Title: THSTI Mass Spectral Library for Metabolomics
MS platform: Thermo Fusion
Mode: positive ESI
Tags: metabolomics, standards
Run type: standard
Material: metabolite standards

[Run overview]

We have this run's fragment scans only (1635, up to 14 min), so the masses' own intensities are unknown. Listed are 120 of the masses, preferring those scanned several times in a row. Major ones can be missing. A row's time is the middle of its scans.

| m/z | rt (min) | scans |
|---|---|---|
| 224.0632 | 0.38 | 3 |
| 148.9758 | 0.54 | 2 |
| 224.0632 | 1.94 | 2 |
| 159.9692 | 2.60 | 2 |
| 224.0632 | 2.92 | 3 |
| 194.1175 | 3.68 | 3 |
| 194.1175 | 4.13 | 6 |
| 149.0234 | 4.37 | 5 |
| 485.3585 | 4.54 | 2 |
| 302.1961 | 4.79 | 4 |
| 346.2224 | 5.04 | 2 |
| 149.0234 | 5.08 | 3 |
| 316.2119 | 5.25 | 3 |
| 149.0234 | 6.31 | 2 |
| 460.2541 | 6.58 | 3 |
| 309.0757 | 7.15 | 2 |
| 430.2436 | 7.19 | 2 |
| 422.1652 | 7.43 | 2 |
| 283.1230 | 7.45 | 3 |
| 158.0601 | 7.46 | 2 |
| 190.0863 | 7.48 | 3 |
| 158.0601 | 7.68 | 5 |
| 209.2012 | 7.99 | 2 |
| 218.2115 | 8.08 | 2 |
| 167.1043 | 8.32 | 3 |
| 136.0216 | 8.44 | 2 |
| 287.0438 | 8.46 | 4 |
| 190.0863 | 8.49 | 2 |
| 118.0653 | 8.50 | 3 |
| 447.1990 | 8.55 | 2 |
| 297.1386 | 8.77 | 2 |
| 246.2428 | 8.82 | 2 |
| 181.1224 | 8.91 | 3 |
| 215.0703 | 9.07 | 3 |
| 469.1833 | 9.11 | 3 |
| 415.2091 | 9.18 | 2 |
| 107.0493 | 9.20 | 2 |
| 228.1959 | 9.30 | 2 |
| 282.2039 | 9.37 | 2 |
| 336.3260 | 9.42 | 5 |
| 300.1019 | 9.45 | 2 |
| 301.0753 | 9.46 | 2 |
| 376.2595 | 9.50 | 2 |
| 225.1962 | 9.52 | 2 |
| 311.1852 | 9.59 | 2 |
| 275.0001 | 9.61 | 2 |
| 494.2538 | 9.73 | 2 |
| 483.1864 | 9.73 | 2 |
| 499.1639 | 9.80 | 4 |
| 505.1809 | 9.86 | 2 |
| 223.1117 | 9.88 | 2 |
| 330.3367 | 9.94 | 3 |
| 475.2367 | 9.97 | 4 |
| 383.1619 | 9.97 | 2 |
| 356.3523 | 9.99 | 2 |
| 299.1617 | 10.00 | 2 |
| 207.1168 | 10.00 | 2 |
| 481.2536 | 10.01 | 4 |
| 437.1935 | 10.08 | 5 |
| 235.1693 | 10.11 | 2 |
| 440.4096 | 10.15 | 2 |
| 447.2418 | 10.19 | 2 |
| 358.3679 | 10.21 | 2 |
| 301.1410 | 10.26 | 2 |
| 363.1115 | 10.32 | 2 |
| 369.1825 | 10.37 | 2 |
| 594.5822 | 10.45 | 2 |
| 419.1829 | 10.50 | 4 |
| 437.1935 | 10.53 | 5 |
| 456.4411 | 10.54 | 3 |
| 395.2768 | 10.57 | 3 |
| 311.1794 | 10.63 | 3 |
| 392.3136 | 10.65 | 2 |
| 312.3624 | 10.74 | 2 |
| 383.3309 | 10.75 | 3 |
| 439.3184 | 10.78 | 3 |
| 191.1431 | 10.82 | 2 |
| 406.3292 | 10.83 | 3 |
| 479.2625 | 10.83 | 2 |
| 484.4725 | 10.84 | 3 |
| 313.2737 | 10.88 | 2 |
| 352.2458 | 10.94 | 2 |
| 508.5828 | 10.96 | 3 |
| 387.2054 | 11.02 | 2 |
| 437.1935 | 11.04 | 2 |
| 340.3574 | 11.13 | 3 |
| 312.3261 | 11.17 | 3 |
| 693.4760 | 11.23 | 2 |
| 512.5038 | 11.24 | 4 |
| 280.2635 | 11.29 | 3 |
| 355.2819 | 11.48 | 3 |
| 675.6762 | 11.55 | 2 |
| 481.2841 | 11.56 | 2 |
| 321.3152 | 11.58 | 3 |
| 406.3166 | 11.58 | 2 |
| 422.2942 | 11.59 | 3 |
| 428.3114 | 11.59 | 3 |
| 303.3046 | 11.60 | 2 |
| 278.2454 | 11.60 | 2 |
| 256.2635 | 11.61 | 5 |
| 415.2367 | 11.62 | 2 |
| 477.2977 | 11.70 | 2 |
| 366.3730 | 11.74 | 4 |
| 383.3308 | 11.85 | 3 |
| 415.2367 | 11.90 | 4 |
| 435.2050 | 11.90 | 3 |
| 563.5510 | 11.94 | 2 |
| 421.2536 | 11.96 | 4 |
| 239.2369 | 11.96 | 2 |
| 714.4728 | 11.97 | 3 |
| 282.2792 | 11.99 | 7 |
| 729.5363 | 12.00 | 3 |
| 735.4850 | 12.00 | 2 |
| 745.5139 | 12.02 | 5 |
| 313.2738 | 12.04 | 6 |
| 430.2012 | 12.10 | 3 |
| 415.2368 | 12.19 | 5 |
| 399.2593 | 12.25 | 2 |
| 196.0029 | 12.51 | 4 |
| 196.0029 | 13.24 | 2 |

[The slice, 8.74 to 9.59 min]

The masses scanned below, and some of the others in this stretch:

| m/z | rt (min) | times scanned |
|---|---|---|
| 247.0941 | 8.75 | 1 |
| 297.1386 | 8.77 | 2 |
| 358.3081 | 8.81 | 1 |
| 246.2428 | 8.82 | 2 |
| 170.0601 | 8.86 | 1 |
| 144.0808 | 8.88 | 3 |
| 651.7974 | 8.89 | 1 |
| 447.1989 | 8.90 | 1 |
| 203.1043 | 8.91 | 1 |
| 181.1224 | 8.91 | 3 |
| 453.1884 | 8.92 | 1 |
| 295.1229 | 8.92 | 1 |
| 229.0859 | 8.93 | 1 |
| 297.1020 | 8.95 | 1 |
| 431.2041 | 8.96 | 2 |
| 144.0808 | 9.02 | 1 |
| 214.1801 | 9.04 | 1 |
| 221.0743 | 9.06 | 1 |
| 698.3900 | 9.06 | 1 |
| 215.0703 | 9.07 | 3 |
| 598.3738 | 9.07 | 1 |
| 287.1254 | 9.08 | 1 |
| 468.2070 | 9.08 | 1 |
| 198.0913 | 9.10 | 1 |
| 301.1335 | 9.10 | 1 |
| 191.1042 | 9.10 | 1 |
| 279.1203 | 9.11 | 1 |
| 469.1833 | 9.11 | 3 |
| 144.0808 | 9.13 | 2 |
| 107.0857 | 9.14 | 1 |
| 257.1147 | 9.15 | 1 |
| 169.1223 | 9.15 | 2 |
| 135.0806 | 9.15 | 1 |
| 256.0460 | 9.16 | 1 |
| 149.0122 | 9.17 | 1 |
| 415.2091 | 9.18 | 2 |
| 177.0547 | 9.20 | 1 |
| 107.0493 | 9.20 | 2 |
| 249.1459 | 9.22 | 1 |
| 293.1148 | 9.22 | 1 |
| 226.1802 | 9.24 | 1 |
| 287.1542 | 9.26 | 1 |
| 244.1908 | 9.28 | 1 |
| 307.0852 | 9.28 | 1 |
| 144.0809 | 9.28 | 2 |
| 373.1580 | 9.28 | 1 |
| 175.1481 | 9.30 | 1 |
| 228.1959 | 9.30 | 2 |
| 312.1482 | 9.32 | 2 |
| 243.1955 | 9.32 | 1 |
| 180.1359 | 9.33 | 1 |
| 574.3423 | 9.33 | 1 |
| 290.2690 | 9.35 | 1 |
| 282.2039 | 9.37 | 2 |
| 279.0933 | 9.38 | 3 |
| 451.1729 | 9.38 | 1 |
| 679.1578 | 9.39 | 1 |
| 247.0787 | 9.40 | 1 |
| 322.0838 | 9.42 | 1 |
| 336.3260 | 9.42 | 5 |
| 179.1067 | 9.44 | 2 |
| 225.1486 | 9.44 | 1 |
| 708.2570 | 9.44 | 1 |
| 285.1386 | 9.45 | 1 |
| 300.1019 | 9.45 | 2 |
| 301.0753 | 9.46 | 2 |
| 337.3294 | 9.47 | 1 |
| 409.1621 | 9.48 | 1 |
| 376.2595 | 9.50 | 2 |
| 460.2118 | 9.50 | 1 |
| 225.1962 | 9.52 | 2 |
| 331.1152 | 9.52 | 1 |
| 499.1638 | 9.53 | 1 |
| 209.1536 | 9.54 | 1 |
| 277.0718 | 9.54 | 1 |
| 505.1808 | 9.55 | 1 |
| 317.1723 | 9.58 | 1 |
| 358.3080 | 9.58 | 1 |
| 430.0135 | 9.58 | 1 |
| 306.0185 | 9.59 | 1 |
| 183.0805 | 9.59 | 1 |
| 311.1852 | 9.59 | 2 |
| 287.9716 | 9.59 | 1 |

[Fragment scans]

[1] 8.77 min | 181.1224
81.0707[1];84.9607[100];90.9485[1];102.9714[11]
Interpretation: Best ion formula, uncertain: C11H17O2+. Much of the strong signal is not assigned to this ion.

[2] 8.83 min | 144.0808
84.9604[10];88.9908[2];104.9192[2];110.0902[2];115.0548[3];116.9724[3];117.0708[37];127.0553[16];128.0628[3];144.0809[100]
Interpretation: Composition C10H10N+; not identified further.
Annotated peaks: 115.0548 C9H7+ loss of CH3N; 117.0708 C9H9+ loss of HCN; 127.0553 C10H7+ loss of NH3; 144.0809 precursor

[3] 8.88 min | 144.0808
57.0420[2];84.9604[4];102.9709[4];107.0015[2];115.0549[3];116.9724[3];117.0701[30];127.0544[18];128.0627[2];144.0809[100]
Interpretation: Composition C10H10N+; not identified further.
Annotated peaks: 115.0549 C9H7+ loss of CH3N; 117.0701 C9H9+ loss of HCN; 127.0544 C10H7+ loss of NH3; 144.0809 precursor

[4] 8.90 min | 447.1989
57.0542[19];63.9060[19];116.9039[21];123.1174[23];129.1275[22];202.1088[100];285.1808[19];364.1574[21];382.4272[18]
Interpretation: Fragments with one fitting formula: 129.1275 C8H17O+, 123.1174 C9H15+. Formula: undetermined. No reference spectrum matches.

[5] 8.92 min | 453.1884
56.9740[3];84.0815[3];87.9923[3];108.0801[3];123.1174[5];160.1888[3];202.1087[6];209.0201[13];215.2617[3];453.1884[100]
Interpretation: Fragments with one fitting formula: 123.1174 C9H15+, 84.0815 C5H10N+. Formula: undetermined. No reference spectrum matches.

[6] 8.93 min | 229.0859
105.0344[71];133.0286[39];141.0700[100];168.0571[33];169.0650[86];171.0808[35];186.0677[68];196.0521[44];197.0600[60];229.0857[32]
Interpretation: C14H13O3+; most likely C14H12O3 as [M+H]+. No structure assigned.
Annotated peaks: 105.0344 C7H5O+ loss of C7H8O2; 133.0286 C8H5O2+ loss of C6H8O; 141.0700 C11H9+ loss of C3H4O3; 168.0571 C12H8O+•; 169.0650 C12H9O+ loss of C2H4O2; 171.0808 C12H11O+ loss of C2H2O2; 186.0677 C12H10O2+•; 196.0521 C13H8O2+•; 197.0600 C13H9O2+ loss of CH4O; 229.0857 precursor

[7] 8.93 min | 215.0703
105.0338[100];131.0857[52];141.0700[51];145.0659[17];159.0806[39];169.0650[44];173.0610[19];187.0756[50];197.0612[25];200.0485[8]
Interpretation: Composition C13H11O3+; not identified further.
Annotated peaks: 105.0338 C7H5O+ loss of C6H6O2; 131.0857 C10H11+ loss of C3O3; 141.0700 C11H9+ loss of C2H2O3; 145.0659 C10H9O+ loss of C3H2O2; 159.0806 C11H11O+ loss of C2O2; 169.0650 C12H9O+ loss of CH2O2; 173.0610 C11H9O2+ loss of C2H2O; 187.0756 C12H11O2+ loss of CO; 197.0612 C13H9O2+ loss of H2O

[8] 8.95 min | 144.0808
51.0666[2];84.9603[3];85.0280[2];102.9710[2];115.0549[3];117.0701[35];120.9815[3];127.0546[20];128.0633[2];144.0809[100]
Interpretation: Composition C10H10N+; not identified further. Another ion of the same compound would help confirm this.
Annotated peaks: 115.0549 C9H7+ loss of CH3N; 117.0701 C9H9+ loss of HCN; 127.0546 C10H7+ loss of NH3; 144.0809 precursor

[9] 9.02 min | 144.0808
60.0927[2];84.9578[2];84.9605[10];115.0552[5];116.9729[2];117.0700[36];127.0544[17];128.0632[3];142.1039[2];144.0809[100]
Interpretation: Composition C10H10N+; not identified further.
Annotated peaks: 115.0552 C9H7+ loss of CH3N; 117.0700 C9H9+ loss of HCN; 127.0544 C10H7+ loss of NH3; 144.0809 precursor

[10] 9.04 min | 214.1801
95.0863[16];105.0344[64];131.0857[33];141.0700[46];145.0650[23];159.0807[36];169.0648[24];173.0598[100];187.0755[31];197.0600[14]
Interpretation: Best ion formula, uncertain: C12H24NO2+. Much of the strong signal is not assigned to this ion.

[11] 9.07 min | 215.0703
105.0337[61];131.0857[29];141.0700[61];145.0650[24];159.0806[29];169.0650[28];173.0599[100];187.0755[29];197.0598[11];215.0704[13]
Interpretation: Composition C13H11O3+; not identified further.
Annotated peaks: 105.0337 C7H5O+ loss of C6H6O2; 131.0857 C10H11+ loss of C3O3; 141.0700 C11H9+ loss of C2H2O3; 145.0650 C10H9O+ loss of C3H2O2; 159.0806 C11H11O+ loss of C2O2; 169.0650 C12H9O+ loss of CH2O2; 173.0599 C11H9O2+ loss of C2H2O; 187.0755 C12H11O2+ loss of CO; 197.0598 C13H9O2+ loss of H2O; 215.0704 precursor

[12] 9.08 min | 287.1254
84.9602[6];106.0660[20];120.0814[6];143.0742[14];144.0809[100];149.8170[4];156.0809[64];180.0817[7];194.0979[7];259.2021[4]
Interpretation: Fragments with one fitting formula: 156.0809 C11H10N+, 144.0809 C10H10N+, 120.0814 C8H10N+. Formula: undetermined. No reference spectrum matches.

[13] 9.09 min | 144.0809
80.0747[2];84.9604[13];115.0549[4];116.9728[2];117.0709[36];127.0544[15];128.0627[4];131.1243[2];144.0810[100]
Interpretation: Composition C10H10N+; not identified further.
Annotated peaks: 115.0549 C9H7+ loss of CH3N; 117.0709 C9H9+ loss of HCN; 127.0544 C10H7+ loss of NH3; 128.0627 C10H8+•; 144.0810 precursor

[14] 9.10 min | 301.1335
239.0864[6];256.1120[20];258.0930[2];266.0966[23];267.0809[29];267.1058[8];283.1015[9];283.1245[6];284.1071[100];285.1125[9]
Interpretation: C20H17N2O+; most likely C20H16N2O as [M+H]+. No structure assigned.
Annotated peaks: 239.0864 C19H11+ loss of CH6N2O; 256.1120 C19H14N+ loss of CH3NO; 266.0966 C20H12N+ loss of H2O + NH3; 283.1245 C20H15N2+ loss of H2O; 284.1071 C20H14NO+ loss of NH3

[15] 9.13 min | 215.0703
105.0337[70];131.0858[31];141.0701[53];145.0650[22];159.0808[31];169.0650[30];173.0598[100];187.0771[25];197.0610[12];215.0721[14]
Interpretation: Composition C13H11O3+; not identified further.
Annotated peaks: 105.0337 C7H5O+ loss of C6H6O2; 131.0858 C10H11+ loss of C3O3; 141.0701 C11H9+ loss of C2H2O3; 145.0650 C10H9O+ loss of C3H2O2; 159.0808 C11H11O+ loss of C2O2; 169.0650 C12H9O+ loss of CH2O2; 173.0598 C11H9O2+ loss of C2H2O; 197.0610 C13H9O2+ loss of H2O; 215.0721 precursor

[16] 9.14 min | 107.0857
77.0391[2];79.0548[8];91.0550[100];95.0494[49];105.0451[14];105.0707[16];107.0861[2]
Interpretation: Composition C8H11+; not identified further.
Chance of each structure: 0.22 O-Xylene, Cc1ccccc1C as [M+H]+; 0.08 5,6-dimethylcyclohexa-2,4-dien-1-ol, CC1=CC=CC(O)C1C as [M+H-H2O]+; 0.06 Cc1cccc(C)c1 as [M+H]+; 0.06 2,5-dimethylcyclohexa-2,4-dien-1-ol, CC1=CC=C(C)C(O)C1 as [M+H-H2O]+; 0.04 P-Xylene, Cc1ccc(C)cc1 as [M+H]+; 0.54 not listed
Annotated peaks: 79.0548 C6H7+ loss of C2H4; 91.0550 C7H7+ loss of CH4; 107.0861 precursor

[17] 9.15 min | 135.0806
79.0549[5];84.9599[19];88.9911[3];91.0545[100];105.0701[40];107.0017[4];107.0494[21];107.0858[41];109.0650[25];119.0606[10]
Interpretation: Composition C9H11O+; not identified further.
Annotated peaks: 79.0549 C6H7+ loss of C3H4O; 91.0545 C7H7+ loss of C2H4O; 105.0701 C8H9+ loss of CH2O; 107.0494 C7H7O+ loss of C2H4; 107.0858 C8H11+ loss of CO; 109.0650 C7H9O+ loss of C2H2

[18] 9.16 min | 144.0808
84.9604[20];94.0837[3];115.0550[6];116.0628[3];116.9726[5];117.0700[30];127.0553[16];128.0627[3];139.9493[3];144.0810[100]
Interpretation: Composition C10H10N+; not identified further.
Annotated peaks: 115.0550 C9H7+ loss of CH3N; 116.0628 C9H8+•; 117.0700 C9H9+ loss of HCN; 127.0553 C10H7+ loss of NH3; 128.0627 C10H8+•; 144.0810 precursor

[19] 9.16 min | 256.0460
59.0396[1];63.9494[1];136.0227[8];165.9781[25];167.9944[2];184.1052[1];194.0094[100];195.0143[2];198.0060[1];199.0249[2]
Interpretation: [M+H]+ of C11H13NO2S2, probably 2-[2-(1,3-benzothiazol-2-ylsulfanyl)ethoxy]ethanol, OCCOCCSc1nc2ccccc2s1. Likely class: Benzothiazoles.
Chance of each structure for C11H13NO2S2 [M+H]+: 0.79 2-[2-(1,3-benzothiazol-2-ylsulfanyl)ethoxy]ethanol, OCCOCCSc1nc2ccccc2s1; 0.21 not listed
Annotated peaks: 136.0227 C7H6NS+ loss of C4H8O2S; 165.9781 C7H4NS2+ loss of C4H10O2; 194.0094 C9H8NS2+ loss of C2H6O2

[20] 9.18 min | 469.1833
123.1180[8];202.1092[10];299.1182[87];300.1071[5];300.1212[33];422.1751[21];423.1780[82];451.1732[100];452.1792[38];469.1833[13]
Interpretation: Neutral losses: H2O to 451.1732, CH2O2 to 423.1780. Formula: undetermined. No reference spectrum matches.

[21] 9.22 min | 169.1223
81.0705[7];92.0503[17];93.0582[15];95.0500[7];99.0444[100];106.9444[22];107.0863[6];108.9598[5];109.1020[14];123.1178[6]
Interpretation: C10H17O2+; most likely C10H16O2 as [M+H]+. No structure assigned.
Chance of each structure for C10H16O2 [M+H]+: 0.07 2-hydroxy-3-(2-methylbutyl)cyclopent-2-en-1-one, CCC(C)CC1=C(O)C(=O)CC1; 0.05 6-ethyl-2-propan-2-yl-2,3-dihydropyran-4-one, CCC1=CC(=O)CC(C(C)C)O1; 0.88 not listed
Annotated peaks: 81.0705 C6H9+ loss of C4H8O2; 95.0500 C6H7O+ loss of C4H10O; 99.0444 C5H7O2+ loss of C5H10; 107.0863 C8H11+ loss of C2H6O2; 109.1020 C8H13+ loss of C2H4O2; 123.1178 C9H15+ loss of CH2O2

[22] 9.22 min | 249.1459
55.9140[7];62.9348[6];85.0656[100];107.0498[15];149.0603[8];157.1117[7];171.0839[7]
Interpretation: Composition C13H22NaO3+; not identified further. Another ion of the same compound would help confirm this.
Annotated peaks: 85.0656 C5H9O+ loss of C8H13NaO2; 107.0498 C7H7O+

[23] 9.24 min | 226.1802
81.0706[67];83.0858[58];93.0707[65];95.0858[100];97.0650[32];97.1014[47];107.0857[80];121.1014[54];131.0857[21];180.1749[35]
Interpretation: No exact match. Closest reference: Brassylic acid, O=C(O)CCCCCCCCCCCC(=O)O ([M+H-H2O]+ 227.1642), shifted by -0.9840 (+HN -O). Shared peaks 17, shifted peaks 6. Ion formula C13H24NO2+. Probably O replaced by NH (such as acid to amide); the site is not known. The link is tentative.
Annotated peaks: 81.0706 C6H9+ loss of C7H15NO2; 83.0858 C6H11+ loss of C7H13NO2; 93.0707 C7H9+ loss of C6H15NO2; 95.0858 C7H11+ loss of C6H13NO2; 97.0650 C6H9O+ loss of C7H15NO; 97.1014 C7H13+ loss of C6H11NO2; 107.0857 C8H11+ loss of C5H13NO2; 121.1014 C9H13+ loss of C4H11NO2; 131.0857 C10H11+; 180.1749 C12H22N+ loss of CH2O2

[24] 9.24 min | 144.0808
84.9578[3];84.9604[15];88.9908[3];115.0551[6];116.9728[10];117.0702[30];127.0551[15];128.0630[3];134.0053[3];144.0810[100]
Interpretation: Best ion formula, uncertain: C10H10N+. The call may need more than this one scan.
Annotated peaks: 115.0551 C9H7+ loss of CH3N; 117.0702 C9H9+ loss of HCN; 127.0551 C10H7+ loss of NH3; 128.0630 C10H8+•; 144.0810 precursor

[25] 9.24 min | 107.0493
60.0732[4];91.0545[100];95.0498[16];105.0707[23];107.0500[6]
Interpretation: Composition C7H7O+; not identified further.

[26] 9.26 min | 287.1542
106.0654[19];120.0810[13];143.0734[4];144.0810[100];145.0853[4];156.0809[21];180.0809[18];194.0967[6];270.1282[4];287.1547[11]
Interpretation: Composition C20H19N2+; not identified further.
Annotated peaks: 106.0654 C7H8N+ loss of C13H11N; 120.0810 C8H10N+ loss of C12H9N; 144.0810 C10H10N+ loss of C10H9N; 156.0809 C11H10N+ loss of C9H9N; 180.0809 C13H10N+ loss of C7H9N; 194.0967 C14H12N+ loss of C6H7N; 270.1282 C20H16N+ loss of NH3; 287.1547 precursor

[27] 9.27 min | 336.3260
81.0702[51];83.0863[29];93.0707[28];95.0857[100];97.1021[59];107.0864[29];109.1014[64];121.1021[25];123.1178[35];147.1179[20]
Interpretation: Tentatively the lipid FA 22:2 amide (C22H41NO, [M+H]+).
Annotated peaks: 81.0702 C6H9+; 83.0863 C6H11+; 93.0707 C7H9+; 95.0857 C7H11+; 97.1021 C7H13+; 107.0864 C8H11+; 109.1014 C8H13+; 121.1021 C9H13+; 123.1178 C9H15+; 147.1179 C11H15+

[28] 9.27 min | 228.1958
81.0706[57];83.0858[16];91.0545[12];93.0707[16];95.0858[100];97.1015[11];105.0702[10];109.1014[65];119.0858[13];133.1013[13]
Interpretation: Composition C13H26NO2+; not identified further.
Annotated peaks: 81.0706 C6H9+ loss of C7H17NO2; 83.0858 C6H11+ loss of C7H15NO2; 91.0545 C7H7+; 93.0707 C7H9+; 95.0858 C7H11+ loss of C6H15NO2; 97.1015 C7H13+ loss of C6H13NO2; 105.0702 C8H9+; 109.1014 C8H13+ loss of C5H13NO2; 119.0858 C9H11+; 133.1013 C10H13+

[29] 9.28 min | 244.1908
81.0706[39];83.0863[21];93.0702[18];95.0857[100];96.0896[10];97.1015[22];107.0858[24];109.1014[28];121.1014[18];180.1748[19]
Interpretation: C13H26NO3+; most likely C13H25NO3 as [M+H]+. No structure assigned. Likely class: Fatty Acyls.
Chance of each structure for C13H25NO3 [M+H]+: 0.13 13-amino-13-oxotridecanoic acid, NC(=O)CCCCCCCCCCCC(=O)O (in silico); 0.87 not listed
Annotated peaks: 81.0706 C6H9+ loss of C7H17NO3; 83.0863 C6H11+ loss of C7H15NO3; 93.0702 C7H9+; 95.0857 C7H11+ loss of C6H15NO3; 97.1015 C7H13+ loss of C6H13NO3; 107.0858 C8H11+; 109.1014 C8H13+ loss of C5H13NO3; 121.1014 C9H13+; 180.1748 C12H22N+ loss of CH2O2 + H2O

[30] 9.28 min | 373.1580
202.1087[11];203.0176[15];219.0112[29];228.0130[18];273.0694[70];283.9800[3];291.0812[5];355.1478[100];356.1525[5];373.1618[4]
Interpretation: Neutral losses: H2O to 355.1478. Formula candidates: C14H26N2NaO8+, score 0.89. Top candidate: [M+Na]+ of C14H26N2O8. Under C14H26N2NaO8+: fragments: 355.1478 C14H24N2NaO7+, 291.0812 C8H16N2NaO8+, 273.0694 C8H14N2NaO7+, 228.0130 C6H7NNaO7+, 219.0112 C5H8NaO8+, 203.0176 C5H8NaO7+, 202.1087 C9H16NO4+. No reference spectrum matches.

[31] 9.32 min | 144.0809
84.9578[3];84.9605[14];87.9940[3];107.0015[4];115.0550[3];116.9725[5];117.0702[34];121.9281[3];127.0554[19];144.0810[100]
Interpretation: Best ion formula, uncertain: C10H10N+. The call may need more than this one scan.
Annotated peaks: 115.0550 C9H7+ loss of CH3N; 117.0702 C9H9+ loss of HCN; 127.0554 C10H7+ loss of NH3; 144.0810 precursor

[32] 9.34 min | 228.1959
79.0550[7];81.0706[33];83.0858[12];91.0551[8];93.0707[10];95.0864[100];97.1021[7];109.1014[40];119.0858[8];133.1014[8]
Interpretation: Composition C13H26NO2+; not identified further.
Annotated peaks: 79.0550 C6H7+; 81.0706 C6H9+ loss of C7H17NO2; 83.0858 C6H11+ loss of C7H15NO2; 91.0551 C7H7+; 93.0707 C7H9+; 95.0864 C7H11+ loss of C6H15NO2; 97.1021 C7H13+ loss of C6H13NO2; 109.1014 C8H13+ loss of C5H13NO2; 119.0858 C9H11+; 133.1014 C10H13+

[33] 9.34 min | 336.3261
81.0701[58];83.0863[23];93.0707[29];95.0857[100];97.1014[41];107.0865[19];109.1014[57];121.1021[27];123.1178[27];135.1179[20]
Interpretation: C22H42NO+; most likely C22H41NO as [M+H]+. No structure assigned.
Annotated peaks: 81.0701 C6H9+; 83.0863 C6H11+; 93.0707 C7H9+; 95.0857 C7H11+; 97.1014 C7H13+; 107.0865 C8H11+; 109.1014 C8H13+; 121.1021 C9H13+; 123.1178 C9H15+; 135.1179 C10H15+

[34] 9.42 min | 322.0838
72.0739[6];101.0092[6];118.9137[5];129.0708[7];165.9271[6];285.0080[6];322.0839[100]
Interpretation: Composition C20H13NNaO2+; not identified further. Another ion of the same compound would help confirm this.

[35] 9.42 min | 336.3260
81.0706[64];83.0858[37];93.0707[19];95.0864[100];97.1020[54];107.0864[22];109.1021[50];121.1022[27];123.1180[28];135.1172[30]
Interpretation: Composition C22H42NO+; not identified further.
Annotated peaks: 81.0706 C6H9+; 83.0858 C6H11+; 93.0707 C7H9+; 95.0864 C7H11+; 97.1020 C7H13+; 107.0864 C8H11+; 109.1021 C8H13+; 121.1022 C9H13+; 123.1180 C9H15+; 135.1172 C10H15+

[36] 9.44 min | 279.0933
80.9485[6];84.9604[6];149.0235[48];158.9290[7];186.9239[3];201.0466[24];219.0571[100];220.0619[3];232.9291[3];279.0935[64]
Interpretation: Composition C18H16OP+; not identified further. Much of the strong signal is not assigned to this ion.

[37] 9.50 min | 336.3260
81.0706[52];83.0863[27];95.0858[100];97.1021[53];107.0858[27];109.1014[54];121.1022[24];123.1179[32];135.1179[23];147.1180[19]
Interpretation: Tentatively the lipid FA 22:2 amide (C22H41NO, [M+H]+).
Annotated peaks: 81.0706 C6H9+; 83.0863 C6H11+; 95.0858 C7H11+; 97.1021 C7H13+; 107.0858 C8H11+; 109.1014 C8H13+; 121.1022 C9H13+; 123.1179 C9H15+; 135.1179 C10H15+; 147.1180 C11H15+

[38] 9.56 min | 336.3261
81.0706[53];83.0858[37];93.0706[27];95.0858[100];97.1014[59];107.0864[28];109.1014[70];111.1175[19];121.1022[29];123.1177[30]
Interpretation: Tentatively the lipid FA 22:2 amide (C22H41NO, [M+H]+).
Annotated peaks: 81.0706 C6H9+; 83.0858 C6H11+; 93.0706 C7H9+; 95.0858 C7H11+; 97.1014 C7H13+; 107.0864 C8H11+; 109.1014 C8H13+; 111.1175 C8H15+; 121.1022 C9H13+; 123.1177 C9H15+

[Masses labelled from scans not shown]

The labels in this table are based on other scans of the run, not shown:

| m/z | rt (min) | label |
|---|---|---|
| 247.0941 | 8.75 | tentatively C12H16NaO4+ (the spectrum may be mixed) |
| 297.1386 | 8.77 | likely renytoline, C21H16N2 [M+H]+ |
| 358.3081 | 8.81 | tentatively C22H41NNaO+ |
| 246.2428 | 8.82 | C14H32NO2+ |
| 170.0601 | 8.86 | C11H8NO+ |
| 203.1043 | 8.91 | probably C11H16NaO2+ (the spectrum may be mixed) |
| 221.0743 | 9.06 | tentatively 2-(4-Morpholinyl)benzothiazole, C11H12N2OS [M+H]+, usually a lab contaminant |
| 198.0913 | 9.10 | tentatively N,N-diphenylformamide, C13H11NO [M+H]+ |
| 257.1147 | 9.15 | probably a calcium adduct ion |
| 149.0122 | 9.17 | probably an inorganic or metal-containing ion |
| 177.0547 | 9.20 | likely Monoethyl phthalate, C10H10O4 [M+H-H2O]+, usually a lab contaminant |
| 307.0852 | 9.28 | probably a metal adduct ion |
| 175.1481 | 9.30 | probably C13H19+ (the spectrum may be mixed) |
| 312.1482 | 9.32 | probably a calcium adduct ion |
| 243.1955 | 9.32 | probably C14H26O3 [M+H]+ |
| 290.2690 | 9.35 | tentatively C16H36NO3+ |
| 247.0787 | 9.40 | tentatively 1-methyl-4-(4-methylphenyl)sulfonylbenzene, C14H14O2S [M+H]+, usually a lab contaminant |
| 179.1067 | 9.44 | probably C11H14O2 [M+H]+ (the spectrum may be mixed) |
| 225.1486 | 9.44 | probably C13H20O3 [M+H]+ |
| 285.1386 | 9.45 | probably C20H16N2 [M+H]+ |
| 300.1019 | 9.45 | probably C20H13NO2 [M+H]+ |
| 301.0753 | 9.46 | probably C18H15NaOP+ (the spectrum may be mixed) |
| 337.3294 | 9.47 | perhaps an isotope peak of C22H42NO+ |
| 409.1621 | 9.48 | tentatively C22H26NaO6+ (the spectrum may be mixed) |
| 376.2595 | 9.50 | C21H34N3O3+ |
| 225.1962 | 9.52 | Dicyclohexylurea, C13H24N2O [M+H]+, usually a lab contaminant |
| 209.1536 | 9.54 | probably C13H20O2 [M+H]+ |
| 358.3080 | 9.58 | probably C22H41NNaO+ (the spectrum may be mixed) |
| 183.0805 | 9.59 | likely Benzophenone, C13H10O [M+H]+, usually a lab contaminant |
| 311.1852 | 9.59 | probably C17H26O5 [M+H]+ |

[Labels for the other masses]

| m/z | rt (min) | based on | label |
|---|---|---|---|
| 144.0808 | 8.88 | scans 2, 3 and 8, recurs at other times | C10H10N+ (perhaps background, or a peak's tail) |
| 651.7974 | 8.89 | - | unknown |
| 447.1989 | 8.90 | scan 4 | unknown |
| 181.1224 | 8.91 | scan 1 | tentatively C11H17O2+ (the spectrum may be mixed) |
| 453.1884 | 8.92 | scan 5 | unknown |
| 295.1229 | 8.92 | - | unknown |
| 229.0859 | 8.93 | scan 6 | probably C14H12O3 [M+H]+ |
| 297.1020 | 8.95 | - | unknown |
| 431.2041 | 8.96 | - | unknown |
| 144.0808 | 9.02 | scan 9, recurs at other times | C10H10N+ (perhaps background, or a peak's tail) |
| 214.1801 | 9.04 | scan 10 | tentatively C12H24NO2+ (the spectrum may be mixed) |
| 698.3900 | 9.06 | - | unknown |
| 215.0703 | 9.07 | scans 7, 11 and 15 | C13H11O3+ |
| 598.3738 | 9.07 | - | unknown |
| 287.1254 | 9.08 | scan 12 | unknown |
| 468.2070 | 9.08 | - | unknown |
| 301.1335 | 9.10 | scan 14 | probably C20H16N2O [M+H]+ |
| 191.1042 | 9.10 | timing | probably [M+Na]+ of the molecule that gives 169.1223 (C10H16O2) |
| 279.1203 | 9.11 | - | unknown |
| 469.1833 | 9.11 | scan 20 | unknown |
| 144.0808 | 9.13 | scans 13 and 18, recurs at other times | C10H10N+ (perhaps background, or a peak's tail) |
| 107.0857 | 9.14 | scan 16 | C8H11+ |
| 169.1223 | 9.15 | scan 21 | probably C10H16O2 [M+H]+ |
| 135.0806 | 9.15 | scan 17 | C9H11O+ |
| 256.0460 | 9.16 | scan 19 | likely 2-[2-(1,3-benzothiazol-2-ylsulfanyl)ethoxy]ethanol, C11H13NO2S2 [M+H]+, usually a lab contaminant |
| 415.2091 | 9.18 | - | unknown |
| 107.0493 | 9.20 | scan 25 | probably C7H7O+ |
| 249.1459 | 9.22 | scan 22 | probably C13H22NaO3+ |
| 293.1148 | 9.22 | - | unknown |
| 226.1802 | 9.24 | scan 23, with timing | probably [M+H-H2O]+ of the molecule that gives 244.1908 (C13H25NO3) |
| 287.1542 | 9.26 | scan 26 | C20H19N2+ |
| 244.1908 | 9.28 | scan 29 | probably C13H25NO3 [M+H]+ |
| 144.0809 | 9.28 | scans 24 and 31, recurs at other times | tentatively C10H10N+ (perhaps background, or a peak's tail) |
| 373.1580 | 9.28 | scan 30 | unknown |
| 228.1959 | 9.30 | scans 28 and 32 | C13H26NO2+ |
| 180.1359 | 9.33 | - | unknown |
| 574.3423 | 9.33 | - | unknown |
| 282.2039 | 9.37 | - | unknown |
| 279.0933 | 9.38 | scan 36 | probably C18H16OP+ (the spectrum may be mixed) |
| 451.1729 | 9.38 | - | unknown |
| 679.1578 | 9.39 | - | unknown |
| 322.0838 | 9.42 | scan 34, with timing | probably [M+Na]+ of the molecule that gives 300.1019 (C20H13NO2) |
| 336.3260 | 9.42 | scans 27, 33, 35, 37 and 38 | tentatively FA 22:2 amide, C22H41NO [M+H]+, usually a lab contaminant |
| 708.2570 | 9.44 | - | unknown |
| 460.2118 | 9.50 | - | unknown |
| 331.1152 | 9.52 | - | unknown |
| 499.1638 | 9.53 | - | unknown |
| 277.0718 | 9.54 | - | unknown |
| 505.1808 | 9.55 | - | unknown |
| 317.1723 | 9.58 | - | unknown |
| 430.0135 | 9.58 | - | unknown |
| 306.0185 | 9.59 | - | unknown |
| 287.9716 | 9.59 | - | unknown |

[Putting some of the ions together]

- At 9.15 min, 2 masses probably come from one molecule, C10H16O2: 169.1223 [M+H]+ and 191.1042 [M+Na]+.
- At 9.28 min, 2 masses probably come from one molecule, C13H25NO3: 244.1908 [M+H]+ and 226.1802 [M+H-H2O]+.
- At 9.45 min, 2 masses probably come from one molecule, C20H13NO2: 300.1019 [M+H]+ and 322.0838 [M+Na]+.